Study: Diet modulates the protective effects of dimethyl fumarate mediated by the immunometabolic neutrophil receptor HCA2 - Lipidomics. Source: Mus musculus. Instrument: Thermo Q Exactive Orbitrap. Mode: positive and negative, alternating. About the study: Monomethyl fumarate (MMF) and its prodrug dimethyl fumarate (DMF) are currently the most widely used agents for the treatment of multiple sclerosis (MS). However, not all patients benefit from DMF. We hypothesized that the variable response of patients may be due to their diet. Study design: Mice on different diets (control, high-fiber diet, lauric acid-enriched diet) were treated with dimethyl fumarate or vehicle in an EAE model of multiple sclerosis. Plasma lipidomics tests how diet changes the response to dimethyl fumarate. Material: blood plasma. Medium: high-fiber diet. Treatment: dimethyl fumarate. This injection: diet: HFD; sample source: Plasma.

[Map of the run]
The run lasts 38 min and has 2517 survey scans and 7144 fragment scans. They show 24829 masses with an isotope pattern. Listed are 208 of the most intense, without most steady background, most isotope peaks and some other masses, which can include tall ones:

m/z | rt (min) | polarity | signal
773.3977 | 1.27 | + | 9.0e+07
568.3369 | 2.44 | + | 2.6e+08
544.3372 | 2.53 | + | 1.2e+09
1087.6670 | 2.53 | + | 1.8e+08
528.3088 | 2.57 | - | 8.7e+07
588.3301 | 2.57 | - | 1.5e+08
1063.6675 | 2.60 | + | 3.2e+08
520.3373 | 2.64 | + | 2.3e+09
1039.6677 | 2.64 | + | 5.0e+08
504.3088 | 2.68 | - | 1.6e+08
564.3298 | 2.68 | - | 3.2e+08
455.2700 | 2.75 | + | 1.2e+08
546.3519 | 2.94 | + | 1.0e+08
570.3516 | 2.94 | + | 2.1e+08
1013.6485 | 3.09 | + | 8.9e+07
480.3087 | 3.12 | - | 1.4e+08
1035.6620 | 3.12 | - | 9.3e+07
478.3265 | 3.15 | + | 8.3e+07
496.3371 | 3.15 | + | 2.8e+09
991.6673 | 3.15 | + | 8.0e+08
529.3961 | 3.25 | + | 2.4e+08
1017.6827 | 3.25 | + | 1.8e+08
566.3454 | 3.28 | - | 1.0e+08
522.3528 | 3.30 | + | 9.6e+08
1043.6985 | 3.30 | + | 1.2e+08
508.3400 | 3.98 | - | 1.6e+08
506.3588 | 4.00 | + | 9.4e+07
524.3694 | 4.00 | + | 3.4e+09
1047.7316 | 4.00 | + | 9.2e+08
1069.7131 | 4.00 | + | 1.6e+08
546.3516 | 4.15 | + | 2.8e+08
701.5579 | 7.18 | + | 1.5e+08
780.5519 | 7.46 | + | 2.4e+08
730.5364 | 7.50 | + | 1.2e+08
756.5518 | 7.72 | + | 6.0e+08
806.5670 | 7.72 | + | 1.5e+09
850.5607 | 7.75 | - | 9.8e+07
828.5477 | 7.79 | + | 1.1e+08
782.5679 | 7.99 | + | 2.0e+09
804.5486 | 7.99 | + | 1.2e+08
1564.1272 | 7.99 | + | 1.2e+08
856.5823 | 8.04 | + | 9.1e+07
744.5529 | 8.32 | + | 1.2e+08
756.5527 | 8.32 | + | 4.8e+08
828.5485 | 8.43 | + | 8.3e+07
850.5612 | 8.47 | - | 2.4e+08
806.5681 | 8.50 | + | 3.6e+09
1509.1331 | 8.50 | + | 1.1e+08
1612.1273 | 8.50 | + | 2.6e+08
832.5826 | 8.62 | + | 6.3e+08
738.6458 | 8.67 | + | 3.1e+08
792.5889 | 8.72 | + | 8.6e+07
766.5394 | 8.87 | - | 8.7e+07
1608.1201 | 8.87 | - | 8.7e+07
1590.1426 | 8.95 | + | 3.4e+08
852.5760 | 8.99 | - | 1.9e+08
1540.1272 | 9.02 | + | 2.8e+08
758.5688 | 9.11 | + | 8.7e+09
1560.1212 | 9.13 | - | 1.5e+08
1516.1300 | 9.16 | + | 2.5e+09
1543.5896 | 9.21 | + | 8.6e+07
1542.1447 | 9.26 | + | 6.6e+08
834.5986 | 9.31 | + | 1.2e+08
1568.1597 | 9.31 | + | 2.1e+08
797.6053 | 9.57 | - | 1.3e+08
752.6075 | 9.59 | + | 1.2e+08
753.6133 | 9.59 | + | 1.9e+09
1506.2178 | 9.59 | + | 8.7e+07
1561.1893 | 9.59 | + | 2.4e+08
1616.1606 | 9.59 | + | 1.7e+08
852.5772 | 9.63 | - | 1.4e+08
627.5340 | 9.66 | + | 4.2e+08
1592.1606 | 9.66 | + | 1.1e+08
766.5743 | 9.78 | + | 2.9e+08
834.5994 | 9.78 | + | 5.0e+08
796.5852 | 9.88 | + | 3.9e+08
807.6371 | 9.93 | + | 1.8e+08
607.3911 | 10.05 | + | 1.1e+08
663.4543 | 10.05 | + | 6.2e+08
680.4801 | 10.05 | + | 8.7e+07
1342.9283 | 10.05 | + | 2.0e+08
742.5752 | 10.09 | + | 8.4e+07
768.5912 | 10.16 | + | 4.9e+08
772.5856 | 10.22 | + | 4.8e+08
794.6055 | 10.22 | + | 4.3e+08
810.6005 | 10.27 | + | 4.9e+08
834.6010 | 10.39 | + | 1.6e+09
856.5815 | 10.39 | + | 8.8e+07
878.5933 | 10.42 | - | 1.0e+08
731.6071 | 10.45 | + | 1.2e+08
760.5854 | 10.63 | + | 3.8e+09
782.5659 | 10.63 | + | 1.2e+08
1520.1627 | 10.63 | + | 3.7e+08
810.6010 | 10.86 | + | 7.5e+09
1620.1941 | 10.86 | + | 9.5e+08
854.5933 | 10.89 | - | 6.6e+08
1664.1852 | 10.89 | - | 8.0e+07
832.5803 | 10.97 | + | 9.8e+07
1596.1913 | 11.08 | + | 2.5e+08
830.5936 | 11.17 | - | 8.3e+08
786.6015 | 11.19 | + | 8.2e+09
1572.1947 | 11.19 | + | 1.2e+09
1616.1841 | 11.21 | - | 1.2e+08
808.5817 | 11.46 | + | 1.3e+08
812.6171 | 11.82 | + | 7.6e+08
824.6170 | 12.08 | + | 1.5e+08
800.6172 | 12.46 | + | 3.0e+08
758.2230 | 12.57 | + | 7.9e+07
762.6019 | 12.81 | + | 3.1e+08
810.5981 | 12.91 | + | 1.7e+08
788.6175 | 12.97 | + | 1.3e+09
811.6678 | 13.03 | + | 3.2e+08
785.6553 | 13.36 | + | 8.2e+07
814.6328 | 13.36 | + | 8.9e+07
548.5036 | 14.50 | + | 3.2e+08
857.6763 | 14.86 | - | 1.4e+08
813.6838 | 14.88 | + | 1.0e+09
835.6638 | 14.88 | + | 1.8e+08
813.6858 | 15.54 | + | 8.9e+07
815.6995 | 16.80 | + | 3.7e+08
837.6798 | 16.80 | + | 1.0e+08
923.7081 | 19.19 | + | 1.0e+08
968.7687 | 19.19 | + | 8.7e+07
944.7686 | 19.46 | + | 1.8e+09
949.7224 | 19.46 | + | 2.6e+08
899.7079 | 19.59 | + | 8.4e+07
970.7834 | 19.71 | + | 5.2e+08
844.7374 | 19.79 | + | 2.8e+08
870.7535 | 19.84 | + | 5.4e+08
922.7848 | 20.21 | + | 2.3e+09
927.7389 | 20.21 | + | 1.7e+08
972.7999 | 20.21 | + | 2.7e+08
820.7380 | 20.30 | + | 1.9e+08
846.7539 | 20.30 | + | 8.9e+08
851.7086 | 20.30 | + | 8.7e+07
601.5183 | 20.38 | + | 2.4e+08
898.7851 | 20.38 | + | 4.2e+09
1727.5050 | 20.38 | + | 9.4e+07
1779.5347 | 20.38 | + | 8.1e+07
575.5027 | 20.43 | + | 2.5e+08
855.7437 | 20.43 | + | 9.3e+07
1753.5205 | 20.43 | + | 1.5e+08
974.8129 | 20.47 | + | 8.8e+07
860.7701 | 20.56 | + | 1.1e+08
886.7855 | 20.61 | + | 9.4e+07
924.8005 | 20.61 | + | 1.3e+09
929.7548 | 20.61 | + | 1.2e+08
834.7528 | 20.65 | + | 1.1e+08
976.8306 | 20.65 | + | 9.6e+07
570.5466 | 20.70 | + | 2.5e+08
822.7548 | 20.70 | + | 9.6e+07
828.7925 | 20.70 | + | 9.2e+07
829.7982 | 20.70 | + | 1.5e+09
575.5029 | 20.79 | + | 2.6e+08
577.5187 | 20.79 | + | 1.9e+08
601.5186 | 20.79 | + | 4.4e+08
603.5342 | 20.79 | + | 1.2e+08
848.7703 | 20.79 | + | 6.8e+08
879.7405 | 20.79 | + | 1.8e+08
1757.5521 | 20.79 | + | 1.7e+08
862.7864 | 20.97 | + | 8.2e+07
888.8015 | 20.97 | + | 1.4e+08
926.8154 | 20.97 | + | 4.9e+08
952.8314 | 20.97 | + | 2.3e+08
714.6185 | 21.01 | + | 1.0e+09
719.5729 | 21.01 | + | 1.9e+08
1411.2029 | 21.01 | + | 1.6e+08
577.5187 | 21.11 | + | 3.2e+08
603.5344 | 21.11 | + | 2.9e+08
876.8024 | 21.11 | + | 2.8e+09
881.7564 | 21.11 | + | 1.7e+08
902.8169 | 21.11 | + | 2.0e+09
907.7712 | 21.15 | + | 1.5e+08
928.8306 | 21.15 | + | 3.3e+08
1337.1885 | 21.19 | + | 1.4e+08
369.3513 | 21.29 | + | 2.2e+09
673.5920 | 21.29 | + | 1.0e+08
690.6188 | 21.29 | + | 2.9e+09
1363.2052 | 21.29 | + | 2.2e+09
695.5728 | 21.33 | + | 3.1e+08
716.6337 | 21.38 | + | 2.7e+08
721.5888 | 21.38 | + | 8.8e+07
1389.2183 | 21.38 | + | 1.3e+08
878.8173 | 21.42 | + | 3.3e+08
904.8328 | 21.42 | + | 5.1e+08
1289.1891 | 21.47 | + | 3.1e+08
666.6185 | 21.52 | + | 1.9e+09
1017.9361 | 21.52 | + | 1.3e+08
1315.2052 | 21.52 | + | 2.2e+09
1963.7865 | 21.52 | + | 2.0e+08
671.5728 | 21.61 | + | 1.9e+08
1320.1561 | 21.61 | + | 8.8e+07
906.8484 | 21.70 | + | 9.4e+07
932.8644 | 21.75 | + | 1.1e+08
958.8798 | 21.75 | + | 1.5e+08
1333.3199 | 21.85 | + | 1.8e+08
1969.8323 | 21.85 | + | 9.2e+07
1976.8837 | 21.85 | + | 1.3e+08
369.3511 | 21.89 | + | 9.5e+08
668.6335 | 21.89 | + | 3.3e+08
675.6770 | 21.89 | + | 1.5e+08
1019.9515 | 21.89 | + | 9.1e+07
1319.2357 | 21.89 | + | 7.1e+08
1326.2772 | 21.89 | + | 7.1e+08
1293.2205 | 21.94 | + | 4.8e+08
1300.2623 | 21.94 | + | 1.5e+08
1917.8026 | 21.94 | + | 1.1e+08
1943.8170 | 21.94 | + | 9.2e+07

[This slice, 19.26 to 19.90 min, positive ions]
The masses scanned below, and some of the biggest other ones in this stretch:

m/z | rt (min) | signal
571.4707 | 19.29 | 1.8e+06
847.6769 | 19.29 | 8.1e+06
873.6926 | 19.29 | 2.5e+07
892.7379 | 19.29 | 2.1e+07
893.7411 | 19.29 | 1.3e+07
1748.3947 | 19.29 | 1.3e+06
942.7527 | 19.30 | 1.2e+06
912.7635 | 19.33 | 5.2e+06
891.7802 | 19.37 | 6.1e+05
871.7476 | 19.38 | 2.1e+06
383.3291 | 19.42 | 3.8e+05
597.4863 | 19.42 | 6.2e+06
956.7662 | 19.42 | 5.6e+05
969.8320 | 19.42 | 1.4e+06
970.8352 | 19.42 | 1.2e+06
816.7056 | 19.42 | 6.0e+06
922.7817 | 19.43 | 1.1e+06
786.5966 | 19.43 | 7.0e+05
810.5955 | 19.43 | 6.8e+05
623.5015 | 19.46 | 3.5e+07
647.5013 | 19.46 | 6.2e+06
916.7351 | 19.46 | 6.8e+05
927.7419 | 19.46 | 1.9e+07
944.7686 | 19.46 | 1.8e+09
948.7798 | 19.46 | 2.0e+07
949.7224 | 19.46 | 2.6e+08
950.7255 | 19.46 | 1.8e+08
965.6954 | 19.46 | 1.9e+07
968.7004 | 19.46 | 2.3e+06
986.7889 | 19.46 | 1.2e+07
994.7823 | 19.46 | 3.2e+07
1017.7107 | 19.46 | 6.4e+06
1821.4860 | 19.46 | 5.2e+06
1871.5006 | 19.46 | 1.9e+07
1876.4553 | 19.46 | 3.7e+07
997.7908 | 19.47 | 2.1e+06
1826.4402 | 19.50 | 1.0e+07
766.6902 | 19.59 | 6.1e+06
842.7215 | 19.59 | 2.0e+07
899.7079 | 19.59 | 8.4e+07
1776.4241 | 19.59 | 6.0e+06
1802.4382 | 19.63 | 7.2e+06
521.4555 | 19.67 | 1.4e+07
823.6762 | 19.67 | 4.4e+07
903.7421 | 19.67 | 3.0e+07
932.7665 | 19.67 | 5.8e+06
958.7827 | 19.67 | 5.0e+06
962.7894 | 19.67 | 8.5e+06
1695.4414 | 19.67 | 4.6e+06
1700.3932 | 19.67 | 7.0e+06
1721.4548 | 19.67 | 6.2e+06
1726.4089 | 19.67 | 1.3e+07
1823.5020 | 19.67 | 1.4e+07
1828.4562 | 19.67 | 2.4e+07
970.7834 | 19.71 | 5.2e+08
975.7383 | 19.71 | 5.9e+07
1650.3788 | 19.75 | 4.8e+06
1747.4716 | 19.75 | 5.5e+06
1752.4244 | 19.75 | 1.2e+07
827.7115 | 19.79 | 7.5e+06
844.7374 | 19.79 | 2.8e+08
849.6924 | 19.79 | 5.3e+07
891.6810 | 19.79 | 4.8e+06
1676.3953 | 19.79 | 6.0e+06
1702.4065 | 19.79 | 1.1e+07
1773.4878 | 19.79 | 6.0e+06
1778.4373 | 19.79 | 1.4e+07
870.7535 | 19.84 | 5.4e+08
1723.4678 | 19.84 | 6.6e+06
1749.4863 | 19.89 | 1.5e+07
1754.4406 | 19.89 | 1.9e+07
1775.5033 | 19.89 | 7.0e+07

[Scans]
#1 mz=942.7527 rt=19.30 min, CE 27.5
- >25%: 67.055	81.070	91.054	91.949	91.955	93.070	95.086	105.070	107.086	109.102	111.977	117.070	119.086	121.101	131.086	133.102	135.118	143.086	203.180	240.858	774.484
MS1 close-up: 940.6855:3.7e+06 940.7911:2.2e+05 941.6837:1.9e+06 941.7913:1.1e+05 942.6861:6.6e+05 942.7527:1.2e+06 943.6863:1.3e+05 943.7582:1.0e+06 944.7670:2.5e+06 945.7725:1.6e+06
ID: Ion C61H100NO6+, likely [M+NH4]+ of C61H96O6; structure open.
Fragment ions:
- 67.055 C5H7+
- 81.070 C6H9+
- 91.054 C7H7+
- 93.070 C7H9+
- 95.086 C7H11+
- 105.070 C8H9+
- 107.086 C8H11+
- 109.102 C8H13+
- 117.070 C9H9+
- 119.086 C9H11+
- 121.101 C9H13+
- 131.086 C10H11+
- 133.102 C10H13+
- 135.118 C10H15+
- 143.086 C11H11+
- 203.180 C15H23+

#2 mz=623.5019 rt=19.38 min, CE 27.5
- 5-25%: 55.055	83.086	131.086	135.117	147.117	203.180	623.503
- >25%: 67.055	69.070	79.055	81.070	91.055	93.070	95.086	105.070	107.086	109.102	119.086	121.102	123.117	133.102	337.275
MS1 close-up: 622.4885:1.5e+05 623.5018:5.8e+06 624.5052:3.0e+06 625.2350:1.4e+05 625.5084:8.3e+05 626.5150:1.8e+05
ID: Tentative composition C41H67O4+.
Fragment ions:
- 55.055 C4H7+
- 67.055 C5H7+
- 69.070 C5H9+
- 79.055 C6H7+
- 81.070 C6H9+
- 83.086 C6H11+
- 91.055 C7H7+
- 93.070 C7H9+
- 95.086 C7H11+
- 105.070 C8H9+
- 107.086 C8H11+
- 109.102 C8H13+
- 119.086 C9H11+
- 121.102 C9H13+
- 123.117 C9H15+
- 131.086 C10H11+
- 133.102 C10H13+
- 135.117 C10H15+
- 147.117 C11H15+
- 203.180 C15H23+
- 337.275 C21H37O3+
- 623.503 C41H67O4+ (precursor)

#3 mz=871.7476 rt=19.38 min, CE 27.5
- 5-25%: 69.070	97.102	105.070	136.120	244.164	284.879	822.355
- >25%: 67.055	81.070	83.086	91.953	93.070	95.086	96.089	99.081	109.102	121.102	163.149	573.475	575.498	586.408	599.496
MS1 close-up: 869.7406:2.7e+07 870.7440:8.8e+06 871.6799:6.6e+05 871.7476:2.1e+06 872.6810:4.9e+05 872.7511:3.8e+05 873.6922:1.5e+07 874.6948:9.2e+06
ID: Tentative composition C54H99N2O6+. This ion alone may not settle the call.
Fragment ions:
- 67.055 C5H7+
- 69.070 C5H9+
- 81.070 C6H9+
- 83.086 C6H11+
- 93.070 C7H9+
- 95.086 C7H11+
- 97.102 C7H13+
- 99.081 C6H11O+
- 105.070 C8H9+
- 109.102 C8H13+
- 121.102 C9H13+
- 163.149 C12H19+
- 575.498 C32H67N2O6+

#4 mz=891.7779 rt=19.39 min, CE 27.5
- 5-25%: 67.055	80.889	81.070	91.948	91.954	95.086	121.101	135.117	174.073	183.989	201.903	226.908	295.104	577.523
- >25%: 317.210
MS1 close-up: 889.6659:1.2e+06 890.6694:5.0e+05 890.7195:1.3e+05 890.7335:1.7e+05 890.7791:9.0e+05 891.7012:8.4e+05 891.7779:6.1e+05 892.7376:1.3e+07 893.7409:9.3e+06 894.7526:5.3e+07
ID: Tentative composition C55H104NO7+. The spectrum may be mixed.

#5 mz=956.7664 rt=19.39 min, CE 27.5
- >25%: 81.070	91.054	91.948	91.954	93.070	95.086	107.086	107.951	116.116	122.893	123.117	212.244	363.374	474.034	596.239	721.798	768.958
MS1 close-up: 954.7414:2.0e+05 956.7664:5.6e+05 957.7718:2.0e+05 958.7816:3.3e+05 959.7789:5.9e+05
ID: Tentative composition C62H102NO6+. A better scan would help confirm this. Some main peaks are unassigned, so the spectrum may be mixed.

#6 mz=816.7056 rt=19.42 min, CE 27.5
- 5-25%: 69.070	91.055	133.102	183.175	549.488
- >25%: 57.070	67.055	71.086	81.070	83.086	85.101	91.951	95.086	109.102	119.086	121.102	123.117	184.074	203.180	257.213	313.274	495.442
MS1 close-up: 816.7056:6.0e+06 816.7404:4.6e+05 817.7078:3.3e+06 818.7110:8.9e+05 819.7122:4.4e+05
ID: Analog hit: TG 52:5 | [M+NH4]+ | delta -54.0470 | -C4H6. So [M+NH4]+ of C51H90O6. Treat the relationship as a lead only.
Fragment ions:
- 57.070 C4H9+
- 67.055 C5H7+
- 69.070 C5H9+
- 81.070 C6H9+
- 83.086 C6H11+
- 91.055 C7H7+
- 95.086 C7H11+
- 109.102 C8H13+
- 119.086 C9H11+
- 121.102 C9H13+
- 123.117 C9H15+
- 133.102 C10H13+
- 183.175 C12H23O+
- 203.180 C15H23+
- 257.213 C15H29O3+
- 313.274 C19H37O3+
- 495.442 C31H59O4+
- 549.488 C35H65O4+

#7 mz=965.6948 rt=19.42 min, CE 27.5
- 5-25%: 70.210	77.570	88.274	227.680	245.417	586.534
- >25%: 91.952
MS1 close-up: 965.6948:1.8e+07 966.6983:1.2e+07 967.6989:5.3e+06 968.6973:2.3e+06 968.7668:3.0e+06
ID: Composition C61H98KO6+; not identified further. This ion alone may not settle the call. Some main peaks are unassigned, so the spectrum may be mixed.

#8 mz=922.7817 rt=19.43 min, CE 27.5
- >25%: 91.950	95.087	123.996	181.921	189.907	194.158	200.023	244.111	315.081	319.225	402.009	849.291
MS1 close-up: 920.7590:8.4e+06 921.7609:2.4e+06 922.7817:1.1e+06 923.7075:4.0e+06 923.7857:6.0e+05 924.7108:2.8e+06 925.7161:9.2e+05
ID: Tentative composition C59H104NO6+. A better scan would help confirm this. Some main peaks are unassigned, so the spectrum may be mixed.

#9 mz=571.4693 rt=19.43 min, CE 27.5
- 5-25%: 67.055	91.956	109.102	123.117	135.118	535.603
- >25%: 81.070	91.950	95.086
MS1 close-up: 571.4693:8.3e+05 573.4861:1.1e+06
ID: Composition C35H64NaO4+; not identified further. This ion alone may not settle the call. Some main peaks are unassigned, so the spectrum may be mixed.

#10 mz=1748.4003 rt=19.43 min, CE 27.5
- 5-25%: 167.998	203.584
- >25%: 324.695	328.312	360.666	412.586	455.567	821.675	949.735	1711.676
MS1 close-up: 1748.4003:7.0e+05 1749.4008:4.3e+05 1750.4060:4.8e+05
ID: Tentative composition C112H188NaO12+. This ion alone may not settle the call. Some main peaks are unassigned, so the spectrum may be mixed.

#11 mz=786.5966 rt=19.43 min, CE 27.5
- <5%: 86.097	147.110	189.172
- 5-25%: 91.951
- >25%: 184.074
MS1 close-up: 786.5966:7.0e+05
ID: Level 3: PC 36:2 | C44H84NO8P | [M+H]+.
Fragment ions:
- 86.097 C5H12N+
- 184.074 C5H15NO4P+

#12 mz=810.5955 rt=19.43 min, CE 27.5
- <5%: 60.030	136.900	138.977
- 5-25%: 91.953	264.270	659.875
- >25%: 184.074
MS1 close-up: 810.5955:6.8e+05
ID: Ion C46H85NO8P+, likely [M+H]+ of C46H84NO8P; structure open.
Fragment ions:
- 184.074 C5H15NO4P+
- 264.270 C18H34N+

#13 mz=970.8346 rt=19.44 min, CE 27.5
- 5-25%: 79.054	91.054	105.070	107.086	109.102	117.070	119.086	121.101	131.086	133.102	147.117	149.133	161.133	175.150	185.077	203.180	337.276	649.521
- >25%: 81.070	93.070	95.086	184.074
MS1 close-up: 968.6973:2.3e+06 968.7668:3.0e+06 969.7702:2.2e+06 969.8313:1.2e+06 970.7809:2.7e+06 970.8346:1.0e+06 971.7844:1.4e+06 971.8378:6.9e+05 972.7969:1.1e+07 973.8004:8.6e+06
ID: Fragments with one fitting formula: 161.133 C12H17+, 149.133 C11H17+, 147.117 C11H15+, 133.102 C10H13+, 131.086 C10H11+, 121.101 C9H13+, 119.086 C9H11+, 117.070 C9H9+, 109.102 C8H13+, 107.086 C8H11+, 105.070 C8H9+, 95.086 C7H11+, 93.070 C7H9+, 91.054 C7H7+, 81.070 C6H9+, 79.054 C6H7+. No confident formula. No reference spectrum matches. The spectrum may be mixed.

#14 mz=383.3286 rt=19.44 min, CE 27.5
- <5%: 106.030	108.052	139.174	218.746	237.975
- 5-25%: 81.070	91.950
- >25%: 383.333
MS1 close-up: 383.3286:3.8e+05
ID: Tentative composition C27H43O+. A better scan would help confirm this.

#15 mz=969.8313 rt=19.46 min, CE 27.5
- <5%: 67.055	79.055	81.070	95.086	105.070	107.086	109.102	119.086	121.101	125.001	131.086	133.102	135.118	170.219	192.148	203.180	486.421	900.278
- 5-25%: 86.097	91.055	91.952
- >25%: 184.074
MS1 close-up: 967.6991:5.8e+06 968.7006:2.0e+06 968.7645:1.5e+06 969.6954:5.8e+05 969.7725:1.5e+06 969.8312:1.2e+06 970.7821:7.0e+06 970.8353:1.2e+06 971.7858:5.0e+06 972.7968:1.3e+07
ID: Fragments with one fitting formula: 91.055 C7H7+, 86.097 C5H12N+. No confident formula. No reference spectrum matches. The spectrum may be mixed.

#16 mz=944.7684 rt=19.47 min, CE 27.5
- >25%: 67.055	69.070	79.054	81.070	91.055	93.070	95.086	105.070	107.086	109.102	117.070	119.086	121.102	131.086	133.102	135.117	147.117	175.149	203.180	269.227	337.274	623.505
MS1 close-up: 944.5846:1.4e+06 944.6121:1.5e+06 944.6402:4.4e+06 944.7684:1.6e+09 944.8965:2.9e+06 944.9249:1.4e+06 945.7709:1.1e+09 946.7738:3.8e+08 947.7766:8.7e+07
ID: Comes out with scan 7, and together they fit one molecule, C61H98O6, as [M+K]+ there and [M+NH4]+ here. So this ion is probably C61H102NO6+.
Fragment ions:
- 67.055 C5H7+
- 69.070 C5H9+
- 79.054 C6H7+
- 81.070 C6H9+
- 91.055 C7H7+
- 93.070 C7H9+
- 95.086 C7H11+
- 105.070 C8H9+
- 107.086 C8H11+
- 109.102 C8H13+
- 117.070 C9H9+
- 119.086 C9H11+
- 121.102 C9H13+
- 131.086 C10H11+
- 133.102 C10H13+
- 135.117 C10H15+
- 147.117 C11H15+
- 175.149 C13H19+
- 203.180 C15H23+
- 269.227 C20H29+
- 337.274 C21H37O3+
- 623.505 C41H67O4+

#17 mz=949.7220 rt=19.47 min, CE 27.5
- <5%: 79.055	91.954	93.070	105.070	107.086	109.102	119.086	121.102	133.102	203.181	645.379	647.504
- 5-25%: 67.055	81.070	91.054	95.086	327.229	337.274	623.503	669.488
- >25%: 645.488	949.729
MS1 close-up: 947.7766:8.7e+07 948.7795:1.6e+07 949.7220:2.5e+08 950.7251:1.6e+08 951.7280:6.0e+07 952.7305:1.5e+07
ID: Comes out with scan 16, and the two masses fit one molecule, C61H98O6, as [M+NH4]+ there and [M+Na]+ here. The ion is then C61H98NaO6+.
Fragment ions:
- 67.055 C5H7+
- 79.055 C6H7+
- 81.070 C6H9+
- 91.054 C7H7+
- 93.070 C7H9+
- 95.086 C7H11+
- 105.070 C8H9+
- 107.086 C8H11+
- 109.102 C8H13+
- 119.086 C9H11+
- 121.102 C9H13+
- 133.102 C10H13+
- 203.181 C15H23+
- 327.229 C20H32NaO2+
- 949.729 C61H98NaO6+ (precursor)

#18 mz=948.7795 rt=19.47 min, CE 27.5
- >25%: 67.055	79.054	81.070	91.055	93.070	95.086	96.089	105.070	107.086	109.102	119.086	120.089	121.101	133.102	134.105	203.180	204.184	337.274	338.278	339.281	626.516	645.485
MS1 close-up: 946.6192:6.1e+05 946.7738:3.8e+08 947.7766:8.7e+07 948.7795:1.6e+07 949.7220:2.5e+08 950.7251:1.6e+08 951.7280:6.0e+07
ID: Fragments with one fitting formula: 133.102 C10H13+, 121.101 C9H13+, 119.086 C9H11+, 109.102 C8H13+, 107.086 C8H11+, 105.070 C8H9+, 95.086 C7H11+, 93.070 C7H9+, 91.055 C7H7+, 81.070 C6H9+, 79.054 C6H7+, 67.055 C5H7+. No confident formula. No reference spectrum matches.

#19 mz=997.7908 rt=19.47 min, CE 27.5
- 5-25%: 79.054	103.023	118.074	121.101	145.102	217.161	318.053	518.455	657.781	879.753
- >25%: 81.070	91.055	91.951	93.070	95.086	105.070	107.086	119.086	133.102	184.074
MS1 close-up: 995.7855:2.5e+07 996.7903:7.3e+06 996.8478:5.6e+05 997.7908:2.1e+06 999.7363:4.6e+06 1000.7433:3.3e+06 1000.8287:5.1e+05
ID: Fragments with one fitting formula: 145.102 C11H13+, 133.102 C10H13+, 119.086 C9H11+, 107.086 C8H11+, 105.070 C8H9+, 95.086 C7H11+, 93.070 C7H9+, 91.055 C7H7+, 81.070 C6H9+, 79.054 C6H7+. No confident formula. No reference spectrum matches.

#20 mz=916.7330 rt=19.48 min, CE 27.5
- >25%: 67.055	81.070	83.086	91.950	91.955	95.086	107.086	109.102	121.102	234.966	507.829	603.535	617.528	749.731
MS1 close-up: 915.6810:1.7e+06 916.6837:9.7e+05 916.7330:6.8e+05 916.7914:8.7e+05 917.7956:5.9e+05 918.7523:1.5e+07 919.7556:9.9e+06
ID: Tentative composition C59H98NO6+. A better scan would help confirm this. The spectrum may be mixed.
Fragment ions:
- 67.055 C5H7+
- 81.070 C6H9+
- 83.086 C6H11+
- 95.086 C7H11+
- 107.086 C8H11+
- 109.102 C8H13+
- 121.102 C9H13+
- 603.535 C39H71O4+
- 617.528 C43H69O2+

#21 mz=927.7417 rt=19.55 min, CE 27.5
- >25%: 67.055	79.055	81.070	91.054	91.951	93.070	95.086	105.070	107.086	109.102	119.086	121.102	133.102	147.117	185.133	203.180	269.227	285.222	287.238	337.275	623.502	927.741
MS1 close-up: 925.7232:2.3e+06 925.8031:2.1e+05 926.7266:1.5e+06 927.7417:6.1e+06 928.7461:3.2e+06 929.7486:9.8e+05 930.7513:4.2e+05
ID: Appears at about the same time as scan 16, and the two masses fit one molecule, C61H98O6, as [M+NH4]+ there and [M+H]+ here. That would make the ion C61H99O6+.
Fragment ions:
- 67.055 C5H7+
- 79.055 C6H7+
- 81.070 C6H9+
- 91.054 C7H7+
- 93.070 C7H9+
- 95.086 C7H11+
- 105.070 C8H9+
- 107.086 C8H11+
- 109.102 C8H13+
- 119.086 C9H11+
- 121.102 C9H13+
- 133.102 C10H13+
- 147.117 C11H15+
- 185.133 C14H17+
- 203.180 C15H23+
- 269.227 C20H29+
- 285.222 C20H29O+
- 287.238 C20H31O+
- 337.275 C21H37O3+
- 623.502 C41H67O4+
- 927.741 C61H99O6+ (precursor)

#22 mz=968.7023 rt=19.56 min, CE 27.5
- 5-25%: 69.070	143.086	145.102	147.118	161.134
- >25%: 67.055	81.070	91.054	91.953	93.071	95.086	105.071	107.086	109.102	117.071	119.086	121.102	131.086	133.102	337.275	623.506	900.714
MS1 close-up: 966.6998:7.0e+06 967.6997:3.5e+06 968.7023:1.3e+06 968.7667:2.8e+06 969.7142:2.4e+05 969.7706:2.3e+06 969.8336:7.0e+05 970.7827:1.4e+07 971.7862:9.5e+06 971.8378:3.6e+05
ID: Fragments with one fitting formula: 161.134 C12H17+, 147.118 C11H15+, 145.102 C11H13+, 143.086 C11H11+, 133.102 C10H13+, 131.086 C10H11+, 121.102 C9H13+, 119.086 C9H11+, 117.071 C9H9+, 109.102 C8H13+, 107.086 C8H11+, 105.071 C8H9+, 95.086 C7H11+, 93.071 C7H9+, 91.054 C7H7+, 81.070 C6H9+, 69.070 C5H9+, 67.055 C5H7+. No confident formula. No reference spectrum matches. The spectrum may be mixed.

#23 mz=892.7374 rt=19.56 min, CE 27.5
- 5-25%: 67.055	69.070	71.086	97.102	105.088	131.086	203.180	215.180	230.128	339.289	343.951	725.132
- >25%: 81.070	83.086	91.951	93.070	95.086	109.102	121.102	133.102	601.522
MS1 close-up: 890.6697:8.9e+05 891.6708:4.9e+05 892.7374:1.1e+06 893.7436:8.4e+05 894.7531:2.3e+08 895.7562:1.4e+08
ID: Tentative composition C57H98NO6+.
Fragment ions:
- 67.055 C5H7+
- 69.070 C5H9+
- 71.086 C5H11+
- 81.070 C6H9+
- 83.086 C6H11+
- 93.070 C7H9+
- 95.086 C7H11+
- 97.102 C7H13+
- 109.102 C8H13+
- 121.102 C9H13+
- 131.086 C10H11+
- 133.102 C10H13+
- 203.180 C15H23+
- 215.180 C16H23+
- 339.289 C21H39O3+
- 601.522 C39H69O4+

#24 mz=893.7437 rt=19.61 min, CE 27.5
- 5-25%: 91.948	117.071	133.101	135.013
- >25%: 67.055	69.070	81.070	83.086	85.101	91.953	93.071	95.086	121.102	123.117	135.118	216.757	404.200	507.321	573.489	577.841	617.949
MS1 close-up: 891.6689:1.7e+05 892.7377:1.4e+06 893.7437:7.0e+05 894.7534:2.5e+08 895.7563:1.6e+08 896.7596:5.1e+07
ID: Tentative composition C57H98NO6+.

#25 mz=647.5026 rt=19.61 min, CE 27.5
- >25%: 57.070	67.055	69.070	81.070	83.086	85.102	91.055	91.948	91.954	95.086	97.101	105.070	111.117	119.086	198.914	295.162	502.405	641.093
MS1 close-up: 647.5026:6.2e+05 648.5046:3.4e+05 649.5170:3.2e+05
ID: Tentative composition C43H67O4+. A better scan would help confirm this.
Fragment ions:
- 57.070 C4H9+
- 67.055 C5H7+
- 69.070 C5H9+
- 81.070 C6H9+
- 83.086 C6H11+
- 85.102 C6H13+
- 91.055 C7H7+
- 95.086 C7H11+
- 97.101 C7H13+
- 105.070 C8H9+
- 111.117 C8H15+
- 119.086 C9H11+

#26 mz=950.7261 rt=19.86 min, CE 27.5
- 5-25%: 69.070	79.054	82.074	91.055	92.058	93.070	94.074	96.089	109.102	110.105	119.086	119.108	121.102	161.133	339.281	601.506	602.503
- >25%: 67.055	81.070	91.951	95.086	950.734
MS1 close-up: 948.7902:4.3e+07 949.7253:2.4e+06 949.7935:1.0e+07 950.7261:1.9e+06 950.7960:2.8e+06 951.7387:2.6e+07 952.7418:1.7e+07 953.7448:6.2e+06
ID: Tentative composition C61H98NaO6+. The selected precursor is its M+1 isotope peak. The spectrum may be mixed.

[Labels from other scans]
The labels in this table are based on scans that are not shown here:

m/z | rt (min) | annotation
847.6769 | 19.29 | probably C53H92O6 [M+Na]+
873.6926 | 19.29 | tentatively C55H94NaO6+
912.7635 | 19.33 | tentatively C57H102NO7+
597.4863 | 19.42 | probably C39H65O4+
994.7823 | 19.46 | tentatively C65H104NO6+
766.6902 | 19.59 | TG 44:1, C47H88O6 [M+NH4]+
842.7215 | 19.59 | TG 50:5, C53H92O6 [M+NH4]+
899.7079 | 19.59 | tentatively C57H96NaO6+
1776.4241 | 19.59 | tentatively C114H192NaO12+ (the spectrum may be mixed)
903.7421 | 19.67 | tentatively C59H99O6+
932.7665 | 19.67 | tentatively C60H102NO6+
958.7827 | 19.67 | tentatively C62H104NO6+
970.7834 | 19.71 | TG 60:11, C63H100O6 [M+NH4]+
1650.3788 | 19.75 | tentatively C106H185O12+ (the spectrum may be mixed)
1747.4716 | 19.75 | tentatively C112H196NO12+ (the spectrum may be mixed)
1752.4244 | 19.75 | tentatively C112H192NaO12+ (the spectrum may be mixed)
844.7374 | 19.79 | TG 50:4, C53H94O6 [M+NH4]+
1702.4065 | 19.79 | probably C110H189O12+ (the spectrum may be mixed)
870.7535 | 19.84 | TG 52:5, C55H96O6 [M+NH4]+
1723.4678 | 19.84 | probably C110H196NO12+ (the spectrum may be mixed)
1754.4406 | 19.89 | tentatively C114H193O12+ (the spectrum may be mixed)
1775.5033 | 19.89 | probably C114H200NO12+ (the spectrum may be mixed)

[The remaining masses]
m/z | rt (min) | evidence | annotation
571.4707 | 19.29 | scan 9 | probably C35H64NaO4+ (the spectrum may be mixed)
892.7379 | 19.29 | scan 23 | tentatively C57H98NO6+
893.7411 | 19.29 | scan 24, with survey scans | probably an isotope peak of 892.7379
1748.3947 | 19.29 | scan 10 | tentatively C112H188NaO12+ (the spectrum may be mixed)
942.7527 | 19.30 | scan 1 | probably C61H96O6 [M+NH4]+
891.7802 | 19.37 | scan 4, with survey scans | probably an isotope peak of 890.7797
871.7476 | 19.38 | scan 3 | tentatively C54H99N2O6+
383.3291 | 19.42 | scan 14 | tentatively C27H43O+
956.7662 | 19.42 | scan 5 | tentatively C62H102NO6+ (the spectrum may be mixed)
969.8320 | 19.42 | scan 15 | unknown
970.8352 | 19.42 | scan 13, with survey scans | probably an isotope peak of 969.8320
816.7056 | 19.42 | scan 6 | probably C51H90O6 [M+NH4]+
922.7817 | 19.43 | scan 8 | tentatively C59H104NO6+ (the spectrum may be mixed)
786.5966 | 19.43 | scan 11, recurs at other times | PC 36:2, C44H84NO8P [M+H]+ (perhaps background, or a peak's tail)
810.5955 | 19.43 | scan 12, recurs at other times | probably C46H84NO8P [M+H]+ (perhaps background, or a peak's tail)
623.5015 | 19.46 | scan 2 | tentatively C41H67O4+
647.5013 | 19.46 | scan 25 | tentatively C43H67O4+
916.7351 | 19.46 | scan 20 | tentatively C59H98NO6+ (the spectrum may be mixed)
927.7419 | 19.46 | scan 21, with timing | probably [M+H]+ of the molecule that gives 944.7686 (C61H98O6)
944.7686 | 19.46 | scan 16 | probably C61H98O6 [M+NH4]+
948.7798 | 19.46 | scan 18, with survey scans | probably an isotope peak of 944.7686
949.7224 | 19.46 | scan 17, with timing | probably [M+Na]+ of the molecule that gives 944.7686 (C61H98O6)
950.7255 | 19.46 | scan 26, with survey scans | probably an isotope peak of 949.7224
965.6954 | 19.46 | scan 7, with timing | probably [M+K]+ of the molecule that gives 944.7686 (C61H98O6)
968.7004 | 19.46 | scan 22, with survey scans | probably an isotope peak of 965.6954
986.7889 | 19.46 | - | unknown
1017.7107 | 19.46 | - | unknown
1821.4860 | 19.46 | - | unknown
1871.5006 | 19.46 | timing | probably [2M+NH4]+ of the molecule that gives 944.7686 (C61H98O6)
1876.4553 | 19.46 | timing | probably [2M+Na]+ of the molecule that gives 944.7686 (C61H98O6)
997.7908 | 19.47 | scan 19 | unknown
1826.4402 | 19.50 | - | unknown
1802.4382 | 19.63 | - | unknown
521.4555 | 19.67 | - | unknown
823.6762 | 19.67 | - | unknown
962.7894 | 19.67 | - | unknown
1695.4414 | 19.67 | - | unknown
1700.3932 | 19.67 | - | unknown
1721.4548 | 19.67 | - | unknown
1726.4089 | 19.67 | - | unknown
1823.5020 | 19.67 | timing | probably [2M+NH4]+ of the molecule that gives 903.7421 (tentatively C59H98O6)
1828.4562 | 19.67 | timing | probably [2M+Na]+ of the molecule that gives 903.7421 (tentatively C59H98O6)
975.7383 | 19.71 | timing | probably [M+Na]+ of the molecule that gives 970.7834 (TG 60:11)
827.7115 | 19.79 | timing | probably [M+H]+ of the molecule that gives 844.7374 (TG 50:4)
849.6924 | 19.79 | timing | probably [M+Na]+ of the molecule that gives 844.7374 (TG 50:4)
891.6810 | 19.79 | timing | probably [M+K]+ of the molecule that gives 870.7535 (TG 52:5)
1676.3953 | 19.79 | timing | probably [2M+Na]+ of the molecule that gives 844.7374 (TG 50:4)
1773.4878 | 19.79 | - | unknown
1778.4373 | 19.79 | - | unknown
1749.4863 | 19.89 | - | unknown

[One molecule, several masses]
- At 19.46 min, 6 masses probably come from one molecule, C61H98O6: 944.7686 [M+NH4]+, 927.7419 [M+H]+, 949.7224 [M+Na]+, 965.6954 [M+K]+, 1876.4553 [2M+Na]+ and 1871.5006 [2M+NH4]+.
- At 19.67 min, 3 masses probably come from one molecule, C59H98O6: 903.7421 [M+H]+, 1828.4562 [2M+Na]+ and 1823.5020 [2M+NH4]+.
- At 19.71 min, 2 masses probably come from one molecule, TG 60:11 (C63H100O6): 970.7834 [M+NH4]+ and 975.7383 [M+Na]+.
- At 19.79 min, 4 masses probably come from one molecule, TG 50:4 (C53H94O6): 844.7374 [M+NH4]+, 827.7115 [M+H]+, 849.6924 [M+Na]+ and 1676.3953 [2M+Na]+.
- At 19.84 min, 2 masses probably come from one molecule, TG 52:5 (C55H96O6): 870.7535 [M+NH4]+ and 891.6810 [M+K]+.